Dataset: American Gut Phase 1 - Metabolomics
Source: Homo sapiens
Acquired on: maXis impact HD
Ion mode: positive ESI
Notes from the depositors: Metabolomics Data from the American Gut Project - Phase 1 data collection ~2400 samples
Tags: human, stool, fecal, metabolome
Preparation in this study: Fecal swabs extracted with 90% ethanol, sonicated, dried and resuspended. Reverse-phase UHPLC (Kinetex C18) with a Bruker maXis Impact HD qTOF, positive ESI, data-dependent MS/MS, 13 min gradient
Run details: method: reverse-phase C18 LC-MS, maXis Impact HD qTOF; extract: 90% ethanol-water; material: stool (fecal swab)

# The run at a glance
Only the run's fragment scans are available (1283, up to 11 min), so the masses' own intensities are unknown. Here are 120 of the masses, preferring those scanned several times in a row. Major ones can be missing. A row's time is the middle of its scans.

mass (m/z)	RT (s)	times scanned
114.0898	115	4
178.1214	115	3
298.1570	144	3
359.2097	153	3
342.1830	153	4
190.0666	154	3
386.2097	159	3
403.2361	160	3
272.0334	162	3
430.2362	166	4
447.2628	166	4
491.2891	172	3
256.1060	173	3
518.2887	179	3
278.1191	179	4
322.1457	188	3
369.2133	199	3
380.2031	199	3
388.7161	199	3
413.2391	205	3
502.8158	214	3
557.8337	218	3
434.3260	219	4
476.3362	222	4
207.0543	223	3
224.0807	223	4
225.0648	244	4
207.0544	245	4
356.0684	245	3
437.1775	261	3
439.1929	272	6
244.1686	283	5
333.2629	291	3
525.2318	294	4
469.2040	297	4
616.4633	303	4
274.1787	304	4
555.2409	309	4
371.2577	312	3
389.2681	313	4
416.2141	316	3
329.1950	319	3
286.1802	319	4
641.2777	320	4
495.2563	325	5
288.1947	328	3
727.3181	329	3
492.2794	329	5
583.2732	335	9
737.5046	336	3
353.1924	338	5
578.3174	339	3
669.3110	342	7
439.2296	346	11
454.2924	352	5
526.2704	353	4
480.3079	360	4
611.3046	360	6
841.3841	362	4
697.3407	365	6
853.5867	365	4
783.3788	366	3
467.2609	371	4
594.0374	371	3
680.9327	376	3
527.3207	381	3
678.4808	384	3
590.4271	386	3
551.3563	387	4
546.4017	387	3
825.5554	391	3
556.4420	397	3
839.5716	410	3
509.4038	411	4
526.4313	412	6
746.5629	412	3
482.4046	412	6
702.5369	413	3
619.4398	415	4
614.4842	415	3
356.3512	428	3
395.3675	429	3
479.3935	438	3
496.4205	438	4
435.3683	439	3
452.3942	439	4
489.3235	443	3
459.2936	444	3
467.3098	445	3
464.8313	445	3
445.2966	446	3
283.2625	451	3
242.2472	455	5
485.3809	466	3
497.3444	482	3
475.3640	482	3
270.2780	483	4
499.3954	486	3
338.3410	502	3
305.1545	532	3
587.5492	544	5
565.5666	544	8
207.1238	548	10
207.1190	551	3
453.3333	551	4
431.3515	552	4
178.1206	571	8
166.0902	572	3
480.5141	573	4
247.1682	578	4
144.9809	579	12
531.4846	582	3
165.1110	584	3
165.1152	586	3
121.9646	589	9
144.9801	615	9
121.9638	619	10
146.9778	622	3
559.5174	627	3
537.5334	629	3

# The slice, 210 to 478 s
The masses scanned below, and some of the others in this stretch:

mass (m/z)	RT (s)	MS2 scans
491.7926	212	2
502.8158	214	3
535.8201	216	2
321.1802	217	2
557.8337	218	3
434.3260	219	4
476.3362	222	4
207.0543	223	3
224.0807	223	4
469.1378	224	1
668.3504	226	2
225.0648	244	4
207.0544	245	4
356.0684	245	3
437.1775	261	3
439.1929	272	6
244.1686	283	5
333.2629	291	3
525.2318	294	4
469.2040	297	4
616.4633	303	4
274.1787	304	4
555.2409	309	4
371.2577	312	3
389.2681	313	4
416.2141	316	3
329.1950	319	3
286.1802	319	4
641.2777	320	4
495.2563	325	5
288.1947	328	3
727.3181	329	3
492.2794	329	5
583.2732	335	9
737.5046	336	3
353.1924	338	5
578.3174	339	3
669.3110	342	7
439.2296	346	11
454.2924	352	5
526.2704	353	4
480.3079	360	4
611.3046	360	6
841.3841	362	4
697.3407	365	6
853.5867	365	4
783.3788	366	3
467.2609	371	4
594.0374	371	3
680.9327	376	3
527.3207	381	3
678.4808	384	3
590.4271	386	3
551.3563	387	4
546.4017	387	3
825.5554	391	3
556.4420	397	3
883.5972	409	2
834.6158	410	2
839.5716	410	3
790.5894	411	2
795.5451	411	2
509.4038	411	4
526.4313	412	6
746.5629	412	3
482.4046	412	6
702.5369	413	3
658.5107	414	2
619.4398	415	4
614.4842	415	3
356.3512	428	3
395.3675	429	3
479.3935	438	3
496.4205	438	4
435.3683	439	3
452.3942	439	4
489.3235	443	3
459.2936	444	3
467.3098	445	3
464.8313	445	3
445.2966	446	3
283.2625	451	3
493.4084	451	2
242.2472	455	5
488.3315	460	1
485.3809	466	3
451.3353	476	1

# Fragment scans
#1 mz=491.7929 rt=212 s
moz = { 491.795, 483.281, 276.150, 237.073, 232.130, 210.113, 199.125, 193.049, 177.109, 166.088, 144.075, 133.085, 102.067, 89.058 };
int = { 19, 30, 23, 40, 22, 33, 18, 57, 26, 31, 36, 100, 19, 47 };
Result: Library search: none. No formula scored well.

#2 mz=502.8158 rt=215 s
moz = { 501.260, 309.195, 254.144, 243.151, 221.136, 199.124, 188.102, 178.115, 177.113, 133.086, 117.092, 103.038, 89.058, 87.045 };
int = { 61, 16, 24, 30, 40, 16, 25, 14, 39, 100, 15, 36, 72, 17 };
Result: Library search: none. No formula scored well. By mass alone: 133.086 C6H13O3+, 103.038 C4H7O3+, 87.045 C4H7O2+. Possible markers: 133.086 (polyethylene glycol unit).

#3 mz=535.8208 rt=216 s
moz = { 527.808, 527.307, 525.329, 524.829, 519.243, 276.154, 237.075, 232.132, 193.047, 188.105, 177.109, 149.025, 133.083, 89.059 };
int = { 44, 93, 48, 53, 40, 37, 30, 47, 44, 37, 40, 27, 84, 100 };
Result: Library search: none. No formula scored well. By mass alone: 89.059 C4H9O2+. Possible markers: 89.059 (polyethylene glycol unit).

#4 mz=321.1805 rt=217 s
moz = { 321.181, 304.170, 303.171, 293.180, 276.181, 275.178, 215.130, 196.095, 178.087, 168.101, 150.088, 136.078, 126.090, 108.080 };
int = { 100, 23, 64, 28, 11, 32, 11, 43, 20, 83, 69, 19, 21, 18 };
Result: Likely formula C17H24N2O4 ([M+H]+, ion C17H25N2O4+).
Peaks: 321.181 C17H25N2O4+ precursor | 303.171 C17H23N2O3+ loss of H2O | 215.130 C14H17NO+• | 196.095 C10H14NO3+ loss of C7H11NO | 178.087 C10H12NO2+ loss of C7H13NO2 | 168.101 C9H14NO2+ loss of C8H11NO2 | 108.080 C7H10N+

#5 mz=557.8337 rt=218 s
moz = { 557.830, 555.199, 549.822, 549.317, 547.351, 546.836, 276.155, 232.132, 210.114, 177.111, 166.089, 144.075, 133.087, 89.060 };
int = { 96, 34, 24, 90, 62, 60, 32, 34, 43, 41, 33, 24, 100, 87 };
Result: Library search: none. No formula scored well. By mass alone: 133.087 C6H13O3+, 89.060 C4H9O2+. Possible markers: 133.087 (polyethylene glycol unit), 89.060 (polyethylene glycol unit).

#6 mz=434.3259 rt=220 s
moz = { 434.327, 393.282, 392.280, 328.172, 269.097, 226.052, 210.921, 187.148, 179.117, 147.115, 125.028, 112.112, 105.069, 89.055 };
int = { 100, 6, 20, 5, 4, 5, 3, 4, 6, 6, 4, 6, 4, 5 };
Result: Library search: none. No formula scored well. Neutral losses: C3H6 to 392.280. By mass alone: 112.112 C7H14N+, 105.069 C8H9+.

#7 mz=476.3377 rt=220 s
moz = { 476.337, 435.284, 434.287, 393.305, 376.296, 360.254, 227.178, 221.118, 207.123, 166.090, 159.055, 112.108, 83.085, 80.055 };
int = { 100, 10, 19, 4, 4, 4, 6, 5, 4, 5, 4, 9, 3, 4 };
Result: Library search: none. No formula scored well. By mass alone: 83.085 C6H11+.

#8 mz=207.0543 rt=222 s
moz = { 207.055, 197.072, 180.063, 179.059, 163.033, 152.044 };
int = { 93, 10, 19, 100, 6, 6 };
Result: Best ion formula, uncertain: C13H7N2O+. The call may need more than this one scan.
Candidates for C13H8N2O2 [M+H-H2O]+, with the chance of each: phenazine-1-carboxylic acid, O=C(O)c1cccc2nc3ccccc3nc12 50% | something else 50%
Peaks: 207.055 C13H7N2O+ precursor | 179.059 C12H7N2+ loss of CO

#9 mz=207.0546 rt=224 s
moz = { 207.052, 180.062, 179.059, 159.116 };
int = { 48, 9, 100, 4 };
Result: Ion formula C13H7N2O+; adduct and structure open. This scan alone may not settle the call.

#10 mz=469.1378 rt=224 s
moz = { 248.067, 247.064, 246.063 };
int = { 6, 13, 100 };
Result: Likely phenazine-1-carboxamide, NC(=O)c1cccc2nc3ccccc3nc12 (C13H9N3O, [2M+Na]+). Likely class: Diazanaphthalenes. This ion alone may not settle the call.
Peaks: 246.063 C13H9N3NaO+

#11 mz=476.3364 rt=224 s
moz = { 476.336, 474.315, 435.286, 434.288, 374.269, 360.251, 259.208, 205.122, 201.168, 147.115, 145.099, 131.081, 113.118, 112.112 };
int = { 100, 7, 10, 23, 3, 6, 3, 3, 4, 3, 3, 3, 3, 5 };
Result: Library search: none. No formula scored well. Neutral losses: C3H6 to 434.288. By mass alone: 131.081 C5H11N2O2+, 112.112 C7H14N+.

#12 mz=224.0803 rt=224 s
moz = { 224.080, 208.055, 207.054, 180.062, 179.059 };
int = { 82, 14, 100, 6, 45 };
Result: Appears at about the same time as scan 10, and the two masses fit one molecule, C13H9N3O, as [2M+Na]+ there and [M+H]+ here. C13H9N3O, seen as [M+H]+. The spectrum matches phenazine-1-carboxamide, NC(=O)c1cccc2nc3ccccc3nc12 (MSI level 2). (Diazanaphthalenes).
Peaks: 224.080 C13H10N3O+ precursor | 179.059 C12H7N2+ loss of CH3NO

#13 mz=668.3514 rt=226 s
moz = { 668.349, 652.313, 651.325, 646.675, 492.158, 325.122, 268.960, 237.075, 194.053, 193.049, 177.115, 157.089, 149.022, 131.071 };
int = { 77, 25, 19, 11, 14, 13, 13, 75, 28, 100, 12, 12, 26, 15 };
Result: Best ion formula, uncertain: C30H54NO15+. This scan alone may not settle the call.
Peaks: 668.349 C30H54NO15+ precursor | 652.313 C29H50NO15+ loss of CH4 | 651.325 C30H51O15+ loss of NH3 | 325.122 C23H17O2+ | 237.075 C12H13O5+ | 193.049 C10H9O4+ | 177.115 C11H15NO+• | 157.089 C11H11N+• | 149.022 C8H5O3+

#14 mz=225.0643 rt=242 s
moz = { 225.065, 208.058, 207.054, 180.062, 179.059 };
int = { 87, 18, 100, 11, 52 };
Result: Likely phenazine-1-carboxylic acid, O=C(O)c1cccc2nc3ccccc3nc12 (C13H8N2O2, [M+H]+). Likely class: Diazanaphthalenes. This scan alone may not settle the call.
Candidates for C13H8N2O2 [M+H]+, with the chance of each: phenazine-1-carboxylic acid, O=C(O)c1cccc2nc3ccccc3nc12 84% | something else 16%
Peaks: 225.065 C13H9N2O2+ precursor | 207.054 C13H7N2O+ loss of H2O | 179.059 C12H7N2+ loss of CH2O2

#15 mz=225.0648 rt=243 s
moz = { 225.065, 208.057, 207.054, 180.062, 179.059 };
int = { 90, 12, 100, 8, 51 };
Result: Likely phenazine-1-carboxylic acid, O=C(O)c1cccc2nc3ccccc3nc12 (C13H8N2O2, [M+H]+). Likely class: Diazanaphthalenes.
Candidates for C13H8N2O2 [M+H]+, with the chance of each: phenazine-1-carboxylic acid, O=C(O)c1cccc2nc3ccccc3nc12 89% | something else 11%
Peaks: 225.065 C13H9N2O2+ precursor | 207.054 C13H7N2O+ loss of H2O | 179.059 C12H7N2+ loss of CH2O2

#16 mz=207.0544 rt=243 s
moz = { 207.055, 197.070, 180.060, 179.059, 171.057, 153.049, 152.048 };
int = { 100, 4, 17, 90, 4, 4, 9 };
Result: Appears at about the same time as scan 14, and the two masses fit one molecule, C13H8N2O2, as [M+H]+ there and [M+H-H2O]+ here. The ion is then C13H7N2O+.
Peaks: 207.055 C13H7N2O+ precursor | 179.059 C12H7N2+ loss of CO

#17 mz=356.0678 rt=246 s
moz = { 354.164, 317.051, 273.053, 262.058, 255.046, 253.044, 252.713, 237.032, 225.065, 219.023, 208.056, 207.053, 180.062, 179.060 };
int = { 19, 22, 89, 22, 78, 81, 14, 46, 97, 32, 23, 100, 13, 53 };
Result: Best ion formula, uncertain: C17H14N3O4S+.
Candidates for C17H13N3O4S [M+H]+, with the chance of each: O=C(O)CNC(=O)CSC(=O)c1cccc2nc3ccccc3nc12 (in silico) 20% | something else 80%
Peaks: 253.044 C14H9N2OS+ loss of C3H5NO3 | 237.032 C10H9N2O3S+ loss of C7H5NO | 225.065 C13H9N2O2+ loss of C4H5NO2S | 207.053 C10H9NO4+• | 179.060 C12H7N2+ loss of C5H7NO4S

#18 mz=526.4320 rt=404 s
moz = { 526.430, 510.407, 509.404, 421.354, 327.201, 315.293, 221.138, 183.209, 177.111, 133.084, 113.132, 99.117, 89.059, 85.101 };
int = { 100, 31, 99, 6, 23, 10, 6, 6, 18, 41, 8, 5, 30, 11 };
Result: Likely formula C27H56O8 ([M+NH4]+, ion C27H60NO8+). Likely class: Organooxygen compounds.
Candidates for C27H56O8 [M+NH4]+, with the chance of each: CCCCCCCCCCCCCOCCOCCOCCOCCOCCOCCOCCO 23% | CC(C)CCCCCCCCCCOCCOCCOCCOCCOCCOCCOCCO 16% | something else 61%
Peaks: 526.430 C27H60NO8+ precursor | 509.404 C27H57O8+ loss of NH3 | 327.201 C14H31O8+ loss of C13H29N | 183.209 C13H27+ | 113.132 C8H17+ | 99.117 C7H15+ | 85.101 C6H13+

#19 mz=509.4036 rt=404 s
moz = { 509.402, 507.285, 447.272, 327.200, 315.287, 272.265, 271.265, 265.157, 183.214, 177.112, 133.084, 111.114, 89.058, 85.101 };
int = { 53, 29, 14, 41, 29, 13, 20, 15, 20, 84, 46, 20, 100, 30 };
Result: Elutes with scan 18, and together they fit one molecule, C27H56O8, as [M+NH4]+ there and [M+H]+ here. So this ion is probably C27H57O8+.

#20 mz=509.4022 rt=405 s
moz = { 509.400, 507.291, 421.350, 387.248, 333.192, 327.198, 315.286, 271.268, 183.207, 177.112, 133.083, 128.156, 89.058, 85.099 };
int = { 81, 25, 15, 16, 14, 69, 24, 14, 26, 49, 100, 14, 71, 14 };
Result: Appears at about the same time as scan 18, and the two masses fit one molecule, C27H56O8, as [M+NH4]+ there and [M+H]+ here. Going by this scan only: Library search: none. No formula scored well.

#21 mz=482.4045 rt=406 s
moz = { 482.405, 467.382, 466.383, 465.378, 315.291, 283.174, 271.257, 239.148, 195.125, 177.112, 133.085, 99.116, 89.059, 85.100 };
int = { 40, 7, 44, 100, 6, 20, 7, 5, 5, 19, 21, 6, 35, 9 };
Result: Likely formula C25H52O7 ([M+NH4]+, ion C25H56NO7+). Likely class: Organooxygen compounds.
Candidates for C25H52O7 [M+NH4]+, with the chance of each: CCCCCCCCCCCCCOCCOCCOCCOCCOCCOCCO 33% | CC(C)CCCCCCCCCCOCCOCCOCCOCCOCCOCCO 15% | something else 52%
Peaks: 482.405 C25H56NO7+ precursor | 465.378 C25H53O7+ loss of NH3 | 283.174 C12H27O7+ loss of C13H29N | 239.148 C10H23O6+ | 99.116 C7H15+ | 85.100 C6H13+

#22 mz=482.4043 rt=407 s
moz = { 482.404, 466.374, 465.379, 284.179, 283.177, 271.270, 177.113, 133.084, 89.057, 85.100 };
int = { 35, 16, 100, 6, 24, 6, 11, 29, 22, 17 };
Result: Best ion formula, uncertain: C25H56NO7+. The call may need more than this one scan.
Candidates for C25H52O7 [M+NH4]+, with the chance of each: CCCCCCCCCCCCCOCCOCCOCCOCCOCCOCCO 16% | CCCCCCCCCCCC(C)OCCOCCOCCOCCOCCOCCO (in silico) 3% | something else 81%
Peaks: 482.404 C25H56NO7+ precursor | 466.374 C24H52NO7+ loss of CH4 | 465.379 C25H53O7+ loss of NH3

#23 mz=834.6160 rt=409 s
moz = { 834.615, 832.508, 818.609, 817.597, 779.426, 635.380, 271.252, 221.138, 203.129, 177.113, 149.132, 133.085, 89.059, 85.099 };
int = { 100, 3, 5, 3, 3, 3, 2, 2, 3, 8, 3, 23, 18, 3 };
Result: Best ion formula, uncertain: C41H88NO15+.

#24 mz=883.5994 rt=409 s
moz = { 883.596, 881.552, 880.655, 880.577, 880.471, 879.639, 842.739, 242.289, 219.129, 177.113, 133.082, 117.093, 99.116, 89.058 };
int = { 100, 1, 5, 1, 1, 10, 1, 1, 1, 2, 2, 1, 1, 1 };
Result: Best ion formula, uncertain: C43H88NaO16+. This ion alone may not settle the call.

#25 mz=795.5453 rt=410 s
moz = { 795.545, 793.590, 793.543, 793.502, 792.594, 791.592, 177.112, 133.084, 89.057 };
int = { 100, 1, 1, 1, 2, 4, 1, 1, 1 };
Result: Best ion formula, uncertain: C39H80NaO14+. This ion alone may not settle the call.

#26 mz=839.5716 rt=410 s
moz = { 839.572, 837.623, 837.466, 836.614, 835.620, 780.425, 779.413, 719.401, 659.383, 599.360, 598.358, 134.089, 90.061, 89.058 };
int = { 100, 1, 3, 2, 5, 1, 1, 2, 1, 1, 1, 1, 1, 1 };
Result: Best ion formula, uncertain: C41H84NaO15+. This ion alone may not settle the call.

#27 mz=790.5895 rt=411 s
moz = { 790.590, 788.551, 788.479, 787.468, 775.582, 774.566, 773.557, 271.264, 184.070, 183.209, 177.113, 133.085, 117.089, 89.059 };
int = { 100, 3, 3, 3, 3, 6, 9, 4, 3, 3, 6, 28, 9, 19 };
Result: Best ion formula, uncertain: C39H84NO14+.
Candidates for C39H80O14 [M+NH4]+, with the chance of each: CCCCCCCCCCCCCOCCOCCOCCOCCOCCOCCOCCOCCOCCOCCOCCOCCOCCO 13% | CC(C)CCCCCCCCCCOCCOCCOCCOCCOCCOCCOCCOCCOCCOCCOCCOCCOCCO 5% | something else 82%
Peaks: 790.590 C39H84NO14+ precursor | 773.557 C39H81O14+ loss of NH3 | 271.264 C17H35O2+ | 177.113 C8H17O4+ | 133.085 C6H13O3+ | 89.059 C4H9O2+

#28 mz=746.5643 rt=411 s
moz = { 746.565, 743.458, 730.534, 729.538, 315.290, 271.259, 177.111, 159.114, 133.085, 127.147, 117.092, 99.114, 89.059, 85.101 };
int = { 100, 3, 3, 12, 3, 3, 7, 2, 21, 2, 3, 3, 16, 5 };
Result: [M+NH4]+ of C37H76O13; a weak lead is CCCCCCCCCCCCCOCCOCCOCCOCCOCCOCCOCCOCCOCCOCCOCCOCCO or something close to it. Likely class: Organooxygen compounds. This scan alone may not settle the call.
Candidates for C37H76O13 [M+NH4]+, with the chance of each: CCCCCCCCCCCCCOCCOCCOCCOCCOCCOCCOCCOCCOCCOCCOCCOCCO 36% | something else 64%
Peaks: 746.565 C37H80NO13+ precursor | 729.538 C37H77O13+ loss of NH3 | 315.290 C19H39O3+ | 177.111 C8H17O4+ | 133.085 C6H13O3+ | 85.101 C6H13+

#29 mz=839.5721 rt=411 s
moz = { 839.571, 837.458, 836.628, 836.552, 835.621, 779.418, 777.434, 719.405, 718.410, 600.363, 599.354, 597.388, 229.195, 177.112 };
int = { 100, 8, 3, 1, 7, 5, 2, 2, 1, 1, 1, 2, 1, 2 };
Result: Best ion formula, uncertain: C41H84NaO15+. This ion alone may not settle the call.

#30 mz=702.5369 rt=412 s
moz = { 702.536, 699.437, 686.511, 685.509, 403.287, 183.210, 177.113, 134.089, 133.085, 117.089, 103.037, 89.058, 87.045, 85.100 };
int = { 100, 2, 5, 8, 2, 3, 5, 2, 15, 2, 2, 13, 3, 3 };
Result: Best ion formula, uncertain: C35H76NO12+. This scan alone may not settle the call.

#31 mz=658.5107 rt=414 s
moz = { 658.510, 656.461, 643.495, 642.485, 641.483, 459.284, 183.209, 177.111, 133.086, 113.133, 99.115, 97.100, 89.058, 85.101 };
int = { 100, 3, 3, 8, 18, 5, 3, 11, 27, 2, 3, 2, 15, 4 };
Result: [M+NH4]+ of C33H68O11; a weak lead is C13-Alcohol-10-ethoxylate, CCCCCCCCCCCCCOCCOCCOCCOCCOCCOCCOCCOCCOCCOCCO or something close to it. Likely class: Organooxygen compounds. This scan alone may not settle the call.
Candidates for C33H68O11 [M+NH4]+, with the chance of each: C13-Alcohol-10-ethoxylate, CCCCCCCCCCCCCOCCOCCOCCOCCOCCOCCOCCOCCOCCOCCO 31% | something else 69%
Peaks: 658.510 C33H72NO11+ precursor | 641.483 C33H69O11+ loss of NH3 | 177.111 C8H17O4+ | 133.086 C6H13O3+ | 113.133 C8H17+ | 85.101 C6H13+

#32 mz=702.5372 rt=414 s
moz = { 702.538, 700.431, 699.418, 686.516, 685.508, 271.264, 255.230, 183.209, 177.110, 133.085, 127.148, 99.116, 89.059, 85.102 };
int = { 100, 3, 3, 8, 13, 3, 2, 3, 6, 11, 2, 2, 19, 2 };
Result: Best ion formula, uncertain: C35H76NO12+. This scan alone may not settle the call.
Candidates for C35H72O12 [M+NH4]+, with the chance of each: CCCCCCCCCCCCCOCCOCCOCCOCCOCCOCCOCCOCCOCCOCCOCCO 13% | something else 87%
Peaks: 702.538 C35H76NO12+ precursor | 685.508 C35H73O12+ loss of NH3 | 271.264 C17H35O2+ | 183.209 C13H27+ | 127.148 C9H19+ | 99.116 C7H15+ | 89.059 C4H9O2+ | 85.102 C6H13+

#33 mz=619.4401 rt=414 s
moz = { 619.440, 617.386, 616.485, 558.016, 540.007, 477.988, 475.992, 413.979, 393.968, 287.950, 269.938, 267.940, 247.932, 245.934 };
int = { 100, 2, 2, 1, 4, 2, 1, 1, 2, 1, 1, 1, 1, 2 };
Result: Best ion formula, uncertain: C31H64NaO10+. This ion alone may not settle the call.

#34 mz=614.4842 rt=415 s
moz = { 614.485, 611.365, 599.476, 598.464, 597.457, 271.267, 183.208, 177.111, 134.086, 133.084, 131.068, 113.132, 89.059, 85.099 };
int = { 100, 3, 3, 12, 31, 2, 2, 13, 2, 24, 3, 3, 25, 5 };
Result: Likely formula C31H64O10 ([M+NH4]+, ion C31H68NO10+). This scan alone may not settle the call.
Candidates for C31H64O10 [M+NH4]+, with the chance of each: CCCCCCCCCCCCCOCCOCCOCCOCCOCCOCCOCCOCCOCCO 13% | something else 87%
Peaks: 614.485 C31H68NO10+ precursor | 597.457 C31H65O10+ loss of NH3 | 177.111 C8H17O4+ | 113.132 C8H17+ | 89.059 C4H9O2+

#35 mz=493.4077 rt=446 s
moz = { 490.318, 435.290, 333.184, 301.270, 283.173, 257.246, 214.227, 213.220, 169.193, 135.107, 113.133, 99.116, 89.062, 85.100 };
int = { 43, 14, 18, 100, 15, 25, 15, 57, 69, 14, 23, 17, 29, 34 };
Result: Best ion formula, uncertain: C27H57O7+. This scan alone may not settle the call. Much of the strong signal is not assigned to this ion.

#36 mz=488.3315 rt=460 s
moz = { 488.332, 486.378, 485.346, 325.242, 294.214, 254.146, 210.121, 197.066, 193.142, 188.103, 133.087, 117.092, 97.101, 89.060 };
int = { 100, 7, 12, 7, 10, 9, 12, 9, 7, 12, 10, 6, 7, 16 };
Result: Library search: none. No formula scored well. By mass alone: 133.087 C6H13O3+, 117.092 C6H13O2+, 97.101 C7H13+, 89.060 C4H9O2+. Possible markers: 133.087 (polyethylene glycol unit), 89.060 (polyethylene glycol unit).

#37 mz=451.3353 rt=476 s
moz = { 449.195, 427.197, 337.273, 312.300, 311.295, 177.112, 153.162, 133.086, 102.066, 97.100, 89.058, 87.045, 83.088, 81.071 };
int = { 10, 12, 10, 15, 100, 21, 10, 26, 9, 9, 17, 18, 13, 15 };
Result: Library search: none. No formula scored well. By mass alone: 133.086 C6H13O3+, 97.100 C7H13+, 81.071 C6H9+. Possible markers: 133.086 (polyethylene glycol unit).

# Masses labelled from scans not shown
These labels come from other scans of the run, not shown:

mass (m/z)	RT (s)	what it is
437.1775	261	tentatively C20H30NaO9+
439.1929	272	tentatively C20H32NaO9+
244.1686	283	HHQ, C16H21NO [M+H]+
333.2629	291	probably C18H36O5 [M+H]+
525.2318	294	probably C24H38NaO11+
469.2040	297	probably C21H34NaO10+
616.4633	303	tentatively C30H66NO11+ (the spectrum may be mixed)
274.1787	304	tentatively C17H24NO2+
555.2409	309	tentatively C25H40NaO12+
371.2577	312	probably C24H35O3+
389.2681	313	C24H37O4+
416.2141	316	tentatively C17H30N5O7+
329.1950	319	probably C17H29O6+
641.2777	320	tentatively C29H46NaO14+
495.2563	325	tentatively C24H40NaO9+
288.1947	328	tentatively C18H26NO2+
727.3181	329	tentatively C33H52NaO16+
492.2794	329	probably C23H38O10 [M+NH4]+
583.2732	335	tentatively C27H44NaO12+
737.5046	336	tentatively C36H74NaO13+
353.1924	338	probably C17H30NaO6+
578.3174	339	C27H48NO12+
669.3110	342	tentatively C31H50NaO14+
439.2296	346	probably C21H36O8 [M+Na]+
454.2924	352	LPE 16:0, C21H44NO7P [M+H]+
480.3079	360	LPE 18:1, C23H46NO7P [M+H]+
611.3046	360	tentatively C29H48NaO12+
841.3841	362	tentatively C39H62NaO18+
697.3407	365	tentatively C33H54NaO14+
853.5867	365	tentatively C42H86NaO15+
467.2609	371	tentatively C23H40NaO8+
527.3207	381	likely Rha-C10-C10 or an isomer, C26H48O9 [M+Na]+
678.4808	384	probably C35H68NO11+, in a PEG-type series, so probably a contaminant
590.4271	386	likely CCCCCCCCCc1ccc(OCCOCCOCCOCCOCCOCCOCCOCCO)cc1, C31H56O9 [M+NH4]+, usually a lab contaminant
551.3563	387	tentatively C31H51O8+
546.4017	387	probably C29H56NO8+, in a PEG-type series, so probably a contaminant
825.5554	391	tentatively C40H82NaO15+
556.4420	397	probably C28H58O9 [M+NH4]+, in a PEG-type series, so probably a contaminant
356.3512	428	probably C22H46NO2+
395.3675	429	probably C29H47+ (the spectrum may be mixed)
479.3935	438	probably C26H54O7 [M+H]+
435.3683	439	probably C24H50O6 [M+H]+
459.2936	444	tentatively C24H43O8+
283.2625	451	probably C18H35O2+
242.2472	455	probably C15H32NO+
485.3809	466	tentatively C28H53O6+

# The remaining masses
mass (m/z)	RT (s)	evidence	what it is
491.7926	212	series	likely a PEG-type polymer or detergent, in a series 44.026 Da apart in neutral mass
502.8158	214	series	likely a PEG-type polymer or detergent, in a series 44.026 Da apart in neutral mass
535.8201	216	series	likely a PEG-type polymer or detergent, in a series 44.026 Da apart in neutral mass
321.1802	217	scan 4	probably C17H24N2O4 [M+H]+
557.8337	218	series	likely a PEG-type polymer or detergent, in a series 44.026 Da apart in neutral mass
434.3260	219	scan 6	unassigned
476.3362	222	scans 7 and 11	unassigned
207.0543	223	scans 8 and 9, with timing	probably [M+H-NH3]+ of the molecule that gives 224.0807 (putatively phenazine-1-carboxamide)
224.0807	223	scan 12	putatively phenazine-1-carboxamide, C13H9N3O [M+H]+
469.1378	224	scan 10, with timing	probably [2M+Na]+ of the molecule that gives 224.0807 (putatively phenazine-1-carboxamide)
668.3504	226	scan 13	tentatively C30H54NO15+
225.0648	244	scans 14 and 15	likely phenazine-1-carboxylic acid, C13H8N2O2 [M+H]+
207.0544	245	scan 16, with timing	probably [M+H-H2O]+ of the molecule that gives 225.0648 (likely phenazine-1-carboxylic acid)
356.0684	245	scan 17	tentatively C17H14N3O4S+
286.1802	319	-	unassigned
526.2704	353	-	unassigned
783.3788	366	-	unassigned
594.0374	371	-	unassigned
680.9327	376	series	likely a PEG-type polymer or detergent, in a series 44.026 Da apart in neutral mass
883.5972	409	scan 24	tentatively C43H88NaO16+
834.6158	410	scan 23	tentatively C41H88NO15+, in a PEG-type series, so probably a contaminant
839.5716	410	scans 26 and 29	tentatively C41H84NaO15+
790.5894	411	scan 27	tentatively C39H84NO14+, in a PEG-type series, so probably a contaminant
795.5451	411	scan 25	tentatively C39H80NaO14+
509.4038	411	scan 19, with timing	probably [M+H]+ of the molecule that gives 526.4313 (C27H56O8), in a PEG-type series, so probably a contaminant
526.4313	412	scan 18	probably C27H56O8 [M+NH4]+, in a PEG-type series, so probably a contaminant
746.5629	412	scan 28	tentatively CCCCCCCCCCCCCOCCOCCOCCOCCOCCOCCOCCOCCOCCOCCOCCOCCO or an isomer, C37H76O13 [M+NH4]+, usually a lab contaminant
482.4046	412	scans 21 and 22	probably C25H52O7 [M+NH4]+, in a PEG-type series, so probably a contaminant
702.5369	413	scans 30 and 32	tentatively C35H76NO12+, in a PEG-type series, so probably a contaminant
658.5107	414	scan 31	tentatively C13-Alcohol-10-ethoxylate or an isomer, C33H68O11 [M+NH4]+, usually a lab contaminant
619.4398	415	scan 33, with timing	probably [M+Na]+ of the molecule that gives 614.4842 (C31H64O10), in a PEG-type series, so probably a contaminant
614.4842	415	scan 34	probably C31H64O10 [M+NH4]+, in a PEG-type series, so probably a contaminant
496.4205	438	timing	probably [M+NH4]+ of the molecule that gives 479.3935 (C26H54O7)
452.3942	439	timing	probably [M+NH4]+ of the molecule that gives 435.3683 (C24H50O6)
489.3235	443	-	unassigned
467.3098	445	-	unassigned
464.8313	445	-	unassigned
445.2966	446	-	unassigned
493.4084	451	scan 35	tentatively C27H57O7+ (the spectrum may be mixed)
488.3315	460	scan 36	unassigned
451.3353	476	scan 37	unassigned

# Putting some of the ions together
- At 223 s, 3 masses probably come from one molecule, putatively phenazine-1-carboxamide (C13H9N3O): 224.0807 [M+H]+, 469.1378 [2M+Na]+ and 207.0543 [M+H-NH3]+.
- At 244 s, 2 masses probably come from one molecule, likely phenazine-1-carboxylic acid (C13H8N2O2): 225.0648 [M+H]+ and 207.0544 [M+H-H2O]+.
- At 412 s, 2 masses probably come from one molecule, C27H56O8, in a PEG-type series, so probably a contaminant: 526.4313 [M+NH4]+ and 509.4038 [M+H]+.
- At 415 s, 2 masses probably come from one molecule, C31H64O10, in a PEG-type series, so probably a contaminant: 614.4842 [M+NH4]+ and 619.4398 [M+Na]+.
- At 438 s, 2 masses probably come from one molecule, C26H54O7: 479.3935 [M+H]+ and 496.4205 [M+NH4]+.
- At 439 s, 2 masses probably come from one molecule, C24H50O6: 435.3683 [M+H]+ and 452.3942 [M+NH4]+.